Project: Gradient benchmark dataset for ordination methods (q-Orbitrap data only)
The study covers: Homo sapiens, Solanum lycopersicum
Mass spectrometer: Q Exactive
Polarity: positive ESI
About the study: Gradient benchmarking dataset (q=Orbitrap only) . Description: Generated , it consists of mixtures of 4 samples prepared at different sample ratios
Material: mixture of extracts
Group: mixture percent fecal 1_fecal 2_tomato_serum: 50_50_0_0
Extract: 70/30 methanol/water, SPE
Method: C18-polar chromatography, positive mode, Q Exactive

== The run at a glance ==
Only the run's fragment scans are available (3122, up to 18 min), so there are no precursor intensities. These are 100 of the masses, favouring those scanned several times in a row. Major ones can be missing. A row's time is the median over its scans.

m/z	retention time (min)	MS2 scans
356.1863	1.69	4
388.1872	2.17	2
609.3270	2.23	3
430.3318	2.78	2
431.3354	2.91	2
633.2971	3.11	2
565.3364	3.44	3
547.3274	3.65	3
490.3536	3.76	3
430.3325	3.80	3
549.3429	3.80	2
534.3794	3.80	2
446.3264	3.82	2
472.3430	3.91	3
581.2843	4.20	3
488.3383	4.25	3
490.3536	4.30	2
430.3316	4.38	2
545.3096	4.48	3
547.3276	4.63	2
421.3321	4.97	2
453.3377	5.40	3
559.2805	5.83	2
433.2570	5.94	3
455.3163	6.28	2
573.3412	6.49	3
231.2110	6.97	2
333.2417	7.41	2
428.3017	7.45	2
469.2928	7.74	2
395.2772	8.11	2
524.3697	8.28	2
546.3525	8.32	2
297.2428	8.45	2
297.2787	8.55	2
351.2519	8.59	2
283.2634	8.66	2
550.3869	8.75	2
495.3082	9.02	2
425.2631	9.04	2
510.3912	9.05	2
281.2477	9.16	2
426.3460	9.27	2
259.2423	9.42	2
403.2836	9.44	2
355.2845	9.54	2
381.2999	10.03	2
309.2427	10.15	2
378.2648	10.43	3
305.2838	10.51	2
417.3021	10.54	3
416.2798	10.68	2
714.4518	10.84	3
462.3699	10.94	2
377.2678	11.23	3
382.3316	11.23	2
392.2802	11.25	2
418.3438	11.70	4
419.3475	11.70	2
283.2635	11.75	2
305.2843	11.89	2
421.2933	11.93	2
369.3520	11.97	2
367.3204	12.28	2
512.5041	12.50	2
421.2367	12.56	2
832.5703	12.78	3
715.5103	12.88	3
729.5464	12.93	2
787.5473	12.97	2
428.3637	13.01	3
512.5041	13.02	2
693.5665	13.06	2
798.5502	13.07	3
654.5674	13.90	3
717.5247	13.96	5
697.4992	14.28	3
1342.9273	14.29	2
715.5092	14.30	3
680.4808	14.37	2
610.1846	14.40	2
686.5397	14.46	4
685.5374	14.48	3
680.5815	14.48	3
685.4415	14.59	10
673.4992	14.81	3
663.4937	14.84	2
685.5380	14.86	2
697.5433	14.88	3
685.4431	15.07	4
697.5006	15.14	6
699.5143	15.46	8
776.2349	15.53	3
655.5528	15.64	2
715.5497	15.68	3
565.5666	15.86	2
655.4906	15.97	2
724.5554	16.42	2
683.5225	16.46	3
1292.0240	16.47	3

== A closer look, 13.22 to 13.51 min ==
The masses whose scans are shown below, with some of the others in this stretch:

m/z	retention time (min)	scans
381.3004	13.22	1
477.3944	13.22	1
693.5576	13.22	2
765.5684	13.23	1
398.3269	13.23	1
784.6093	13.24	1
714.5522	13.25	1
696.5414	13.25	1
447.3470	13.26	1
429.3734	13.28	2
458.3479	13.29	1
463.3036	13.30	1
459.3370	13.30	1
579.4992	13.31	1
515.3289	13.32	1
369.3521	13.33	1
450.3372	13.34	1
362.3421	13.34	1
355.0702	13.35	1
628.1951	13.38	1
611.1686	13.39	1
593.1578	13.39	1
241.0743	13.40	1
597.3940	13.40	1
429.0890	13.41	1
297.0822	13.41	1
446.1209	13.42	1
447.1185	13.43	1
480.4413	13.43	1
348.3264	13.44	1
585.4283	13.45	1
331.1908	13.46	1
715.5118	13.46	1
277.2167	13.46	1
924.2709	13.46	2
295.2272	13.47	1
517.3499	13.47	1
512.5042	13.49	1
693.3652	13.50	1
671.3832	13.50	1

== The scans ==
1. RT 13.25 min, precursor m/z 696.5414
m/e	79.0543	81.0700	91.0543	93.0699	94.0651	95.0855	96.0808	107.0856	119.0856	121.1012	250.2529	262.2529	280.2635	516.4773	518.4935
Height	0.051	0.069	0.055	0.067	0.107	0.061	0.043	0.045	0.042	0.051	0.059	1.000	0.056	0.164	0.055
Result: Ion C40H74NO8+, likely [M+H]+ of C40H73NO8; structure open. Class: Sphingolipids.
Peak assignments:
79.0543 = C6H7+
81.0700 = C6H9+
91.0543 = C7H7+
93.0699 = C7H9+
94.0651 = C6H8N+
95.0855 = C7H11+
96.0808 = C6H10N+
107.0856 = C8H11+
119.0856 = C9H11+
250.2529 = C17H32N+
262.2529 = C18H32N+
280.2635 = C18H34NO+
516.4773 = C34H62NO2+
518.4935 = C34H64NO2+

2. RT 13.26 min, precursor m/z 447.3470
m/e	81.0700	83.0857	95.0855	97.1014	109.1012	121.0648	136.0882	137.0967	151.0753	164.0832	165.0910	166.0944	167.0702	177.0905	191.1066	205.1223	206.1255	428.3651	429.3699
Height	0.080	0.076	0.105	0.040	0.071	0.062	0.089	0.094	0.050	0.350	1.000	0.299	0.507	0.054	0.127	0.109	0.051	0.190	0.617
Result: Ion C28H47O4+, likely [M+H]+ of C28H46O4; structure open.
Peak assignments:
81.0700 = C6H9+
83.0857 = C6H11+
95.0855 = C7H11+
97.1014 = C7H13+
109.1012 = C8H13+
121.0648 = C8H9O+
137.0967 = C9H13O+
151.0753 = C9H11O2+
164.0832 = C10H12O2+•
165.0910 = C10H13O2+
167.0702 = C9H11O3+
177.0905 = C11H13O2+
191.1066 = C12H15O2+
205.1223 = C13H17O2+
Structure candidates for C28H46O4 [M+H]+, most likely first:
Cc1c(C)c2c(c(C)c1O)CCC(C)(CCC(C)CCCC(C)CCCC(C)C(=O)O)O2 (in silico): 7%
Cc1c(C)c2c(c(C)c1OCCCC(=O)O)CCC(C)(CCCC(C)CCCC(C)C)O2: 4%
CCC(Oc1c(C)c(C)c2c(c1C)CCC(C)(CCCC(C)CCCC(C)C)O2)C(=O)O: 3%
none of these: 86%

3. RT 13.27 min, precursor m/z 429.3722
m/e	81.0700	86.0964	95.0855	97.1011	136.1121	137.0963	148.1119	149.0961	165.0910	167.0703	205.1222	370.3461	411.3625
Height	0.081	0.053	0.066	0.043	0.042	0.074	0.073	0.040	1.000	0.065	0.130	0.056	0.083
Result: The ion is C29H49O2+. Class: Prenol lipids.
Peak assignments:
81.0700 = C6H9+
95.0855 = C7H11+
97.1011 = C7H13+
137.0963 = C9H13O+
149.0961 = C10H13O+
165.0910 = C10H13O2+
205.1222 = C13H17O2+
411.3625 = C29H47O+ loss of H2O
Structure candidates, most likely first:
Cc1c(C)c2c(c(C)c1O)CCC(C)(C=CCC(C)CCCC(C)CCCC(C)C)O2 as [M+H]+: 15%
Cc1c(C)c2c(c(C)c1O)CCC(C)(CCCC(C)CCCC(C)CCCC(C)(C)O)O2 as [M+H-H2O]+: 6%
Cc1c(C)c2c(c(C)c1O)CCC(C)(CCCC(C)CC(O)CC(C)CCCC(C)C)O2 as [M+H-H2O]+: 3%
none of these: 76%

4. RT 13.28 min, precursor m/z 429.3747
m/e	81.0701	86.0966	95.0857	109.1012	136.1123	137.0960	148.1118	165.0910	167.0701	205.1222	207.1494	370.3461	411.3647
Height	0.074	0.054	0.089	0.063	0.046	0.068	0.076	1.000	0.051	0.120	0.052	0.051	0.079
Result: The ion is C29H49O2+.
Peak assignments:
81.0701 = C6H9+
95.0857 = C7H11+
109.1012 = C8H13+
137.0960 = C9H13O+
165.0910 = C10H13O2+
205.1222 = C13H17O2+
Structure candidates, most likely first:
Cc1c(C)c2c(c(C)c1O)CCC(C)(C=CCC(C)CCCC(C)CCCC(C)C)O2 as [M+H]+: 15%
Cc1c(C)c2c(c(C)c1O)CCC(C)(CCCC(C)CCCC(C)CCCC(C)(C)O)O2 as [M+H-H2O]+: 6%
Cc1c(C)c2c(c(C)c1O)CCC(C)(CCCC(C)CC(O)CC(C)CCCC(C)C)O2 as [M+H-H2O]+: 3%
none of these: 76%

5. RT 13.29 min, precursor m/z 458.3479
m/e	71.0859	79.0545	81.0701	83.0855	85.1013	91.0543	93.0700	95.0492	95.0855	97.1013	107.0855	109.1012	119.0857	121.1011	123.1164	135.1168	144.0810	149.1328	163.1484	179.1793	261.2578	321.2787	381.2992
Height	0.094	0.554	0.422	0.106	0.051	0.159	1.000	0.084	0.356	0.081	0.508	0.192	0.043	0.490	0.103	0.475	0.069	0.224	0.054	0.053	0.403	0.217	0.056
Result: Ion C25H48NO6+, likely [M+NH4]+ of C25H44O6; structure open.
Peak assignments:
71.0859 = C5H11+
79.0545 = C6H7+
81.0701 = C6H9+
83.0855 = C6H11+
85.1013 = C6H13+
91.0543 = C7H7+
93.0700 = C7H9+
95.0492 = C6H7O+
95.0855 = C7H11+
97.1013 = C7H13+
107.0855 = C8H11+
109.1012 = C8H13+
119.0857 = C9H11+
123.1164 = C9H15+
149.1328 = C11H17+
163.1484 = C12H19+
179.1793 = C13H23+
261.2578 = C19H33+
321.2787 = C21H37O2+
381.2992 = C23H41O4+ loss of C2H7NO2

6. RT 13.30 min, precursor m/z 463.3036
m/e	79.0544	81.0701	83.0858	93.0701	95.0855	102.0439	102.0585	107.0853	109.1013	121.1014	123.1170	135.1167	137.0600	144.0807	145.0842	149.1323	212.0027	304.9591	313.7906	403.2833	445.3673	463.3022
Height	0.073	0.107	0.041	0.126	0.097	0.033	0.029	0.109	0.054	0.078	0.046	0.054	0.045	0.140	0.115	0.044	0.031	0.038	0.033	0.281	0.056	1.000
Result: Elutes with scan 5, and together they fit one molecule, C25H44O6, as [M+NH4]+ there and [M+Na]+ here. So this ion is probably C25H44NaO6+.
Peak assignments:
79.0544 = C6H7+
81.0701 = C6H9+
83.0858 = C6H11+
93.0701 = C7H9+
95.0855 = C7H11+
107.0853 = C8H11+
109.1013 = C8H13+
123.1170 = C9H15+
137.0600 = C8H9O2+
149.1323 = C11H17+
463.3022 = precursor

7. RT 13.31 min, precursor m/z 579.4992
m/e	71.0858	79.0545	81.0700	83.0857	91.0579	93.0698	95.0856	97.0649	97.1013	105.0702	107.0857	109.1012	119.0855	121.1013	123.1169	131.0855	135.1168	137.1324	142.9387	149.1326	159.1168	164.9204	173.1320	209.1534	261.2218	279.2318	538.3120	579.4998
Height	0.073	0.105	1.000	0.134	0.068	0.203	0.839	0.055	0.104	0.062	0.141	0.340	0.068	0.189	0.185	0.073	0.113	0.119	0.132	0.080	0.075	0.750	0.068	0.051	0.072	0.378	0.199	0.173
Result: Ion formula probably C36H67O5+.
Peak assignments:
71.0858 = C5H11+
79.0545 = C6H7+
81.0700 = C6H9+
83.0857 = C6H11+
93.0698 = C7H9+
95.0856 = C7H11+
97.0649 = C6H9O+
97.1013 = C7H13+
105.0702 = C8H9+
107.0857 = C8H11+
109.1012 = C8H13+
119.0855 = C9H11+
123.1169 = C9H15+
131.0855 = C10H11+
137.1324 = C10H17+
149.1326 = C11H17+
159.1168 = C12H15+
173.1320 = C13H17+
209.1534 = C13H21O2+
261.2218 = C18H29O+
279.2318 = C18H31O2+
579.4998 = precursor

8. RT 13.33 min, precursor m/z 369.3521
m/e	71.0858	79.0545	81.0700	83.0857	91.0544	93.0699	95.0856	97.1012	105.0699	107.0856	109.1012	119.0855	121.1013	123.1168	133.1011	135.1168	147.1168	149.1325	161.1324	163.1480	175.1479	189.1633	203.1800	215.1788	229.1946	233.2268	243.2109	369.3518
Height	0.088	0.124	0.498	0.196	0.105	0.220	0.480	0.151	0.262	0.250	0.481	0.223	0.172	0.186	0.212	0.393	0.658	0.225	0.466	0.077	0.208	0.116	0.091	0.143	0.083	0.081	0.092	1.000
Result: The ion is C27H45+.
Peak assignments:
71.0858 = C5H11+
79.0545 = C6H7+
81.0700 = C6H9+
83.0857 = C6H11+
91.0544 = C7H7+
93.0699 = C7H9+
95.0856 = C7H11+
97.1012 = C7H13+
105.0699 = C8H9+
107.0856 = C8H11+
109.1012 = C8H13+
119.0855 = C9H11+
123.1168 = C9H15+
133.1011 = C10H13+
147.1168 = C11H15+
149.1325 = C11H17+
161.1324 = C12H17+
163.1480 = C12H19+
175.1479 = C13H19+
189.1633 = C14H21+
203.1800 = C15H23+
215.1788 = C16H23+
229.1946 = C17H25+
233.2268 = C17H29+
243.2109 = C18H27+
369.3518 = precursor

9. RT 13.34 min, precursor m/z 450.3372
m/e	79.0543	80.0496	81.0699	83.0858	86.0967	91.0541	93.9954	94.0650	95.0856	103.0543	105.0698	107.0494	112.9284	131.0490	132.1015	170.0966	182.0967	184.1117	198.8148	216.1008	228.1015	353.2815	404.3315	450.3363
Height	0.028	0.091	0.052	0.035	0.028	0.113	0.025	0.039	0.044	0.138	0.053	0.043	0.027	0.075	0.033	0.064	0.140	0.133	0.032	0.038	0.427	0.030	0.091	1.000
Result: The ion is C30H44NO2+.
Peak assignments:
79.0543 = C6H7+
80.0496 = C5H6N+
81.0699 = C6H9+
83.0858 = C6H11+
86.0967 = C5H12N+
91.0541 = C7H7+
94.0650 = C6H8N+
95.0856 = C7H11+
103.0543 = C8H7+
105.0698 = C8H9+
107.0494 = C7H7O+
131.0490 = C9H7O+
132.1015 = C6H14NO2+
170.0966 = C12H12N+
182.0967 = C13H12N+
184.1117 = C13H14N+
228.1015 = C14H14NO2+
404.3315 = C29H42N+ loss of CH2O2
450.3363 = precursor

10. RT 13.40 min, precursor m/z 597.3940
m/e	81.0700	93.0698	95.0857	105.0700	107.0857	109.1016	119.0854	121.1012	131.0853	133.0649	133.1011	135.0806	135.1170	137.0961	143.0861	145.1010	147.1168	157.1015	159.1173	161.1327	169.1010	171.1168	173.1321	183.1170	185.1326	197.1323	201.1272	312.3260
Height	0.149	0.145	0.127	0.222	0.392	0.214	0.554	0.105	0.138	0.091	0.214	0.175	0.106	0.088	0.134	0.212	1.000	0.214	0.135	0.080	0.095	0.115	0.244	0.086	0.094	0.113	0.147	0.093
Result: The ion is C40H53O4+.
Peak assignments:
81.0700 = C6H9+
93.0698 = C7H9+
95.0857 = C7H11+
105.0700 = C8H9+
107.0857 = C8H11+
109.1016 = C8H13+
119.0854 = C9H11+
131.0853 = C10H11+
133.0649 = C9H9O+
133.1011 = C10H13+
135.0806 = C9H11O+
137.0961 = C9H13O+
143.0861 = C11H11+
145.1010 = C11H13+
147.1168 = C11H15+
157.1015 = C12H13+
159.1173 = C12H15+
161.1327 = C12H17+
169.1010 = C13H13+
171.1168 = C13H15+
173.1321 = C13H17+
183.1170 = C14H15+
185.1326 = C14H17+
197.1323 = C15H17+
201.1272 = C14H17O+

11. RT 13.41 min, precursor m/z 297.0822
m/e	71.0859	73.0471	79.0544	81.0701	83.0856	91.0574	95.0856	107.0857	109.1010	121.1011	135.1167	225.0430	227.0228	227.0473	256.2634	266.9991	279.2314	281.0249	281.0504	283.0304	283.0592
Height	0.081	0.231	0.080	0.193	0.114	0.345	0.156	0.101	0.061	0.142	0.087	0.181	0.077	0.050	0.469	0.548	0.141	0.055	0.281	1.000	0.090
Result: Reads as iron adduct ion (FeC10H25O4S+).

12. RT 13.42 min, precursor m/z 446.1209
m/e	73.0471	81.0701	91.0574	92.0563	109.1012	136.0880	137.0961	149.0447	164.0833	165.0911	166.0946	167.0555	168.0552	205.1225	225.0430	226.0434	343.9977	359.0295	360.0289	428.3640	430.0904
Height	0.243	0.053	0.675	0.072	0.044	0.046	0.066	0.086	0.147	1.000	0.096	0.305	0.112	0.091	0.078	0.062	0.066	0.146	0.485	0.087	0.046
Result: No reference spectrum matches. Formula: undetermined. By mass alone: 168.0552 C10H6N3+, 149.0447 C5H9O5+, 137.0961 C9H13O+, 81.0701 C6H9+.

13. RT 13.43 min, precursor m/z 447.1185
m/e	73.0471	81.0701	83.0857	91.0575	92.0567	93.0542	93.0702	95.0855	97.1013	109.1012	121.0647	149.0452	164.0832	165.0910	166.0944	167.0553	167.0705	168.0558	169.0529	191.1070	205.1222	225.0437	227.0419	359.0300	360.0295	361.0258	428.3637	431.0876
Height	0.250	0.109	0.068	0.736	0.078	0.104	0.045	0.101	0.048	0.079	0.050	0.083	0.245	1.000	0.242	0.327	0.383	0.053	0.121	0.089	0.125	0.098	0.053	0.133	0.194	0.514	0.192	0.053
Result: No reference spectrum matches. Candidate ion formulas, none certain: C16H23N4O9S+ 0.22. By mass alone: 167.0705 C9H11O3+, 121.0647 C8H9O+, 109.1012 C8H13+, 95.0855 C7H11+, 93.0542 C3H9O3+, 83.0857 C6H11+, 81.0701 C6H9+.

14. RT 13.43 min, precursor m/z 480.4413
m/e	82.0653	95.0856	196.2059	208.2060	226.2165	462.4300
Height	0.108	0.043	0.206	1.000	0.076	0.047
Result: Ion C30H58NO3+, likely [M+H]+ of C30H57NO3; structure open. Class: Sphingolipids.
Peak assignments:
82.0653 = C5H8N+
95.0856 = C7H11+
196.2059 = C13H26N+
208.2060 = C14H26N+
226.2165 = C14H28NO+
462.4300 = C30H56NO2+ loss of H2O

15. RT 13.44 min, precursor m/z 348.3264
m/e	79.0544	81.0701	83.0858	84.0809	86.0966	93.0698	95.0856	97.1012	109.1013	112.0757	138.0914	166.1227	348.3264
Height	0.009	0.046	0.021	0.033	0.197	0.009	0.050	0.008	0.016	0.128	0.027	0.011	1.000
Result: The ion is C23H42NO+.
Peak assignments:
79.0544 = C6H7+
81.0701 = C6H9+
83.0858 = C6H11+
84.0809 = C5H10N+
86.0966 = C5H12N+
93.0698 = C7H9+
95.0856 = C7H11+
97.1012 = C7H13+
109.1013 = C8H13+
112.0757 = C6H10NO+
138.0914 = C8H12NO+
166.1227 = C10H16NO+
348.3264 = precursor

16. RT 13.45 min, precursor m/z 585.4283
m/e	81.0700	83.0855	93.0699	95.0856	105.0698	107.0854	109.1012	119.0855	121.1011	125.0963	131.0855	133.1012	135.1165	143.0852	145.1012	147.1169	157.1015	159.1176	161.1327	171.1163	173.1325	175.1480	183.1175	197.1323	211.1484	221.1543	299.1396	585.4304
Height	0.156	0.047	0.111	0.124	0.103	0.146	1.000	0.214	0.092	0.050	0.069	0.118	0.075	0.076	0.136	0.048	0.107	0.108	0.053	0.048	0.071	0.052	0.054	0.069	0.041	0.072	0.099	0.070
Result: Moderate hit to Antheraxanthin, CC(C=CC=C(C)C=CC1=C(C)CC(O)CC1(C)C)=CC=CC=C(C)C=CC=C(C)C=CC12OC1(C)CC(O)CC2(C)C; C40H56O3 as [M+H]+. The formula is firmer than the structure.
Peak assignments:
93.0699 = C7H9+
95.0856 = C7H11+
105.0698 = C8H9+
107.0854 = C8H11+
109.1012 = C8H13+
119.0855 = C9H11+
131.0855 = C10H11+
133.1012 = C10H13+
143.0852 = C11H11+
145.1012 = C11H13+
147.1169 = C11H15+
157.1015 = C12H13+
159.1176 = C12H15+
161.1327 = C12H17+
171.1163 = C13H15+
173.1325 = C13H17+
175.1480 = C13H19+
183.1175 = C14H15+
197.1323 = C15H17+
211.1484 = C16H19+
221.1543 = C14H21O2+
585.4304 = precursor

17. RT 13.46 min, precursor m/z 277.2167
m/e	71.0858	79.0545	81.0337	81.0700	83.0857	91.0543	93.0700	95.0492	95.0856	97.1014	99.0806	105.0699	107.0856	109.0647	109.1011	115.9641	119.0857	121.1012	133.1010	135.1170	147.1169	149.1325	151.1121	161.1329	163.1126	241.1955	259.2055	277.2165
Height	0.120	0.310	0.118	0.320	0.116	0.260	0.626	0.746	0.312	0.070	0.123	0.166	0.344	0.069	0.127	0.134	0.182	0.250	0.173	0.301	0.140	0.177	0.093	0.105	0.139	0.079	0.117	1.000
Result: The ion is C18H29O2+.
Peak assignments:
71.0858 = C5H11+
79.0545 = C6H7+
81.0337 = C5H5O+
81.0700 = C6H9+
83.0857 = C6H11+
91.0543 = C7H7+
93.0700 = C7H9+
95.0492 = C6H7O+
95.0856 = C7H11+
97.1014 = C7H13+
99.0806 = C6H11O+
105.0699 = C8H9+
107.0856 = C8H11+
109.0647 = C7H9O+
109.1011 = C8H13+
119.0857 = C9H11+
133.1010 = C10H13+
147.1169 = C11H15+
149.1325 = C11H17+
151.1121 = C10H15O+
161.1329 = C12H17+
163.1126 = C11H15O+
241.1955 = C18H25+ loss of 2 H2O
259.2055 = C18H27O+ loss of H2O
277.2165 = precursor

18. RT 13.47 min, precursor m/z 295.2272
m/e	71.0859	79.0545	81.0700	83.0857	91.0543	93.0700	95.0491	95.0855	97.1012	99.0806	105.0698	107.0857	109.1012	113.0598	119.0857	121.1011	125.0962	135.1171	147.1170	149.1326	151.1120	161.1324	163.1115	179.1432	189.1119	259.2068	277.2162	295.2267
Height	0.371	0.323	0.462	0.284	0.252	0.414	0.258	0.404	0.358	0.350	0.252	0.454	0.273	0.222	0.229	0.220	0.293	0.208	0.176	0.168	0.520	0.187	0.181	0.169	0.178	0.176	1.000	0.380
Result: Ion C18H31O3+, likely [M+H]+ of C18H30O3; structure open. Class: Fatty Acyls.
Peak assignments:
71.0859 = C5H11+
79.0545 = C6H7+
81.0700 = C6H9+
83.0857 = C6H11+
91.0543 = C7H7+
93.0700 = C7H9+
95.0491 = C6H7O+
95.0855 = C7H11+
97.1012 = C7H13+
99.0806 = C6H11O+
105.0698 = C8H9+
107.0857 = C8H11+
109.1012 = C8H13+
113.0598 = C6H9O2+
119.0857 = C9H11+
125.0962 = C8H13O+
147.1170 = C11H15+
149.1326 = C11H17+
151.1120 = C10H15O+
161.1324 = C12H17+
163.1115 = C11H15O+
179.1432 = C12H19O+
277.2162 = C18H29O2+ loss of H2O
295.2267 = precursor

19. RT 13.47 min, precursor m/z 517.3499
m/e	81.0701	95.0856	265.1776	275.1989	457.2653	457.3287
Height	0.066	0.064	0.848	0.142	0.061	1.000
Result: Ion formula probably C29H50NaO6+.
Peak assignments:
81.0701 = C6H9+
95.0856 = C7H11+
265.1776 = C14H26NaO3+
275.1989 = C16H28NaO2+
457.3287 = C27H46NaO4+ loss of C2H4O2

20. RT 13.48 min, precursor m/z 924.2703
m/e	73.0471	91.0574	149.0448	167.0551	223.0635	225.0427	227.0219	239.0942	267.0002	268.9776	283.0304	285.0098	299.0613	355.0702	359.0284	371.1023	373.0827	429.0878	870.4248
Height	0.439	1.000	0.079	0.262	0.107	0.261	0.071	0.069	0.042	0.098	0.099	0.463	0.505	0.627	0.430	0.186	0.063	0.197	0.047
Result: Reads as siloxane background ion.

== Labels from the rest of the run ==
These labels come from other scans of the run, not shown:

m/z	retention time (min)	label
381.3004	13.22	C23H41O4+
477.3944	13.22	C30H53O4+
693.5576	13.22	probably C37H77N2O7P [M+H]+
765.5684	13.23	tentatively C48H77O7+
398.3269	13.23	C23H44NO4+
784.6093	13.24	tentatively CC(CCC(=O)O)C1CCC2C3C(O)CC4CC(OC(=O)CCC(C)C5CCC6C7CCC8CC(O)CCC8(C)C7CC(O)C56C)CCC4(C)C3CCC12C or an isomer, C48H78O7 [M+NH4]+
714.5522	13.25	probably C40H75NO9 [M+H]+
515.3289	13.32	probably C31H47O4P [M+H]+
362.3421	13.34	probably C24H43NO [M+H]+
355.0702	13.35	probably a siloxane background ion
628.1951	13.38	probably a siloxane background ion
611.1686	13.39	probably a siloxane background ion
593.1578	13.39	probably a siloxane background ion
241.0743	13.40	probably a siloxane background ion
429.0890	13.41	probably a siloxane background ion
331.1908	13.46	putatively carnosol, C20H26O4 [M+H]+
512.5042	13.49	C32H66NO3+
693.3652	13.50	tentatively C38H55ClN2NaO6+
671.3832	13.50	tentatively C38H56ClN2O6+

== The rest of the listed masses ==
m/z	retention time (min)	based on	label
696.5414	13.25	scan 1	probably C40H73NO8 [M+H]+
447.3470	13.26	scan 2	probably C28H46O4 [M+H]+
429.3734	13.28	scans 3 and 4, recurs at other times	C29H49O2+ (perhaps background, or a peak's tail)
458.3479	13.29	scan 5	probably C25H44O6 [M+NH4]+
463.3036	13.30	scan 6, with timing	probably [M+Na]+ of the molecule that gives 458.3479 (C25H44O6)
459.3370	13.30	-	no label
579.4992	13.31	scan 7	tentatively C36H67O5+
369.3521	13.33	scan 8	C27H45+
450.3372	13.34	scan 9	C30H44NO2+
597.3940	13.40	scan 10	C40H53O4+
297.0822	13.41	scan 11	probably an iron adduct ion
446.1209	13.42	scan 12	no label
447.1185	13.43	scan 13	no label
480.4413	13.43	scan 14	probably C30H57NO3 [M+H]+
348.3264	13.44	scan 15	C23H42NO+
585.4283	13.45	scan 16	tentatively Antheraxanthin or an isomer, C40H56O3 [M+H]+
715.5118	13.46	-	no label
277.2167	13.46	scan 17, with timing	probably [M+H-H2O]+ of the molecule that gives 295.2272 (C18H30O3)
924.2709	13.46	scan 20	probably a siloxane background ion
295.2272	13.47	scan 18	probably C18H30O3 [M+H]+
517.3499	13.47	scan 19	tentatively C29H50NaO6+

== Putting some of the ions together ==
- At 13.29 min, 2 masses probably come from one molecule, C25H44O6: 458.3479 [M+NH4]+ and 463.3036 [M+Na]+.
- At 13.47 min, 2 masses probably come from one molecule, C18H30O3: 295.2272 [M+H]+ and 277.2167 [M+H-H2O]+.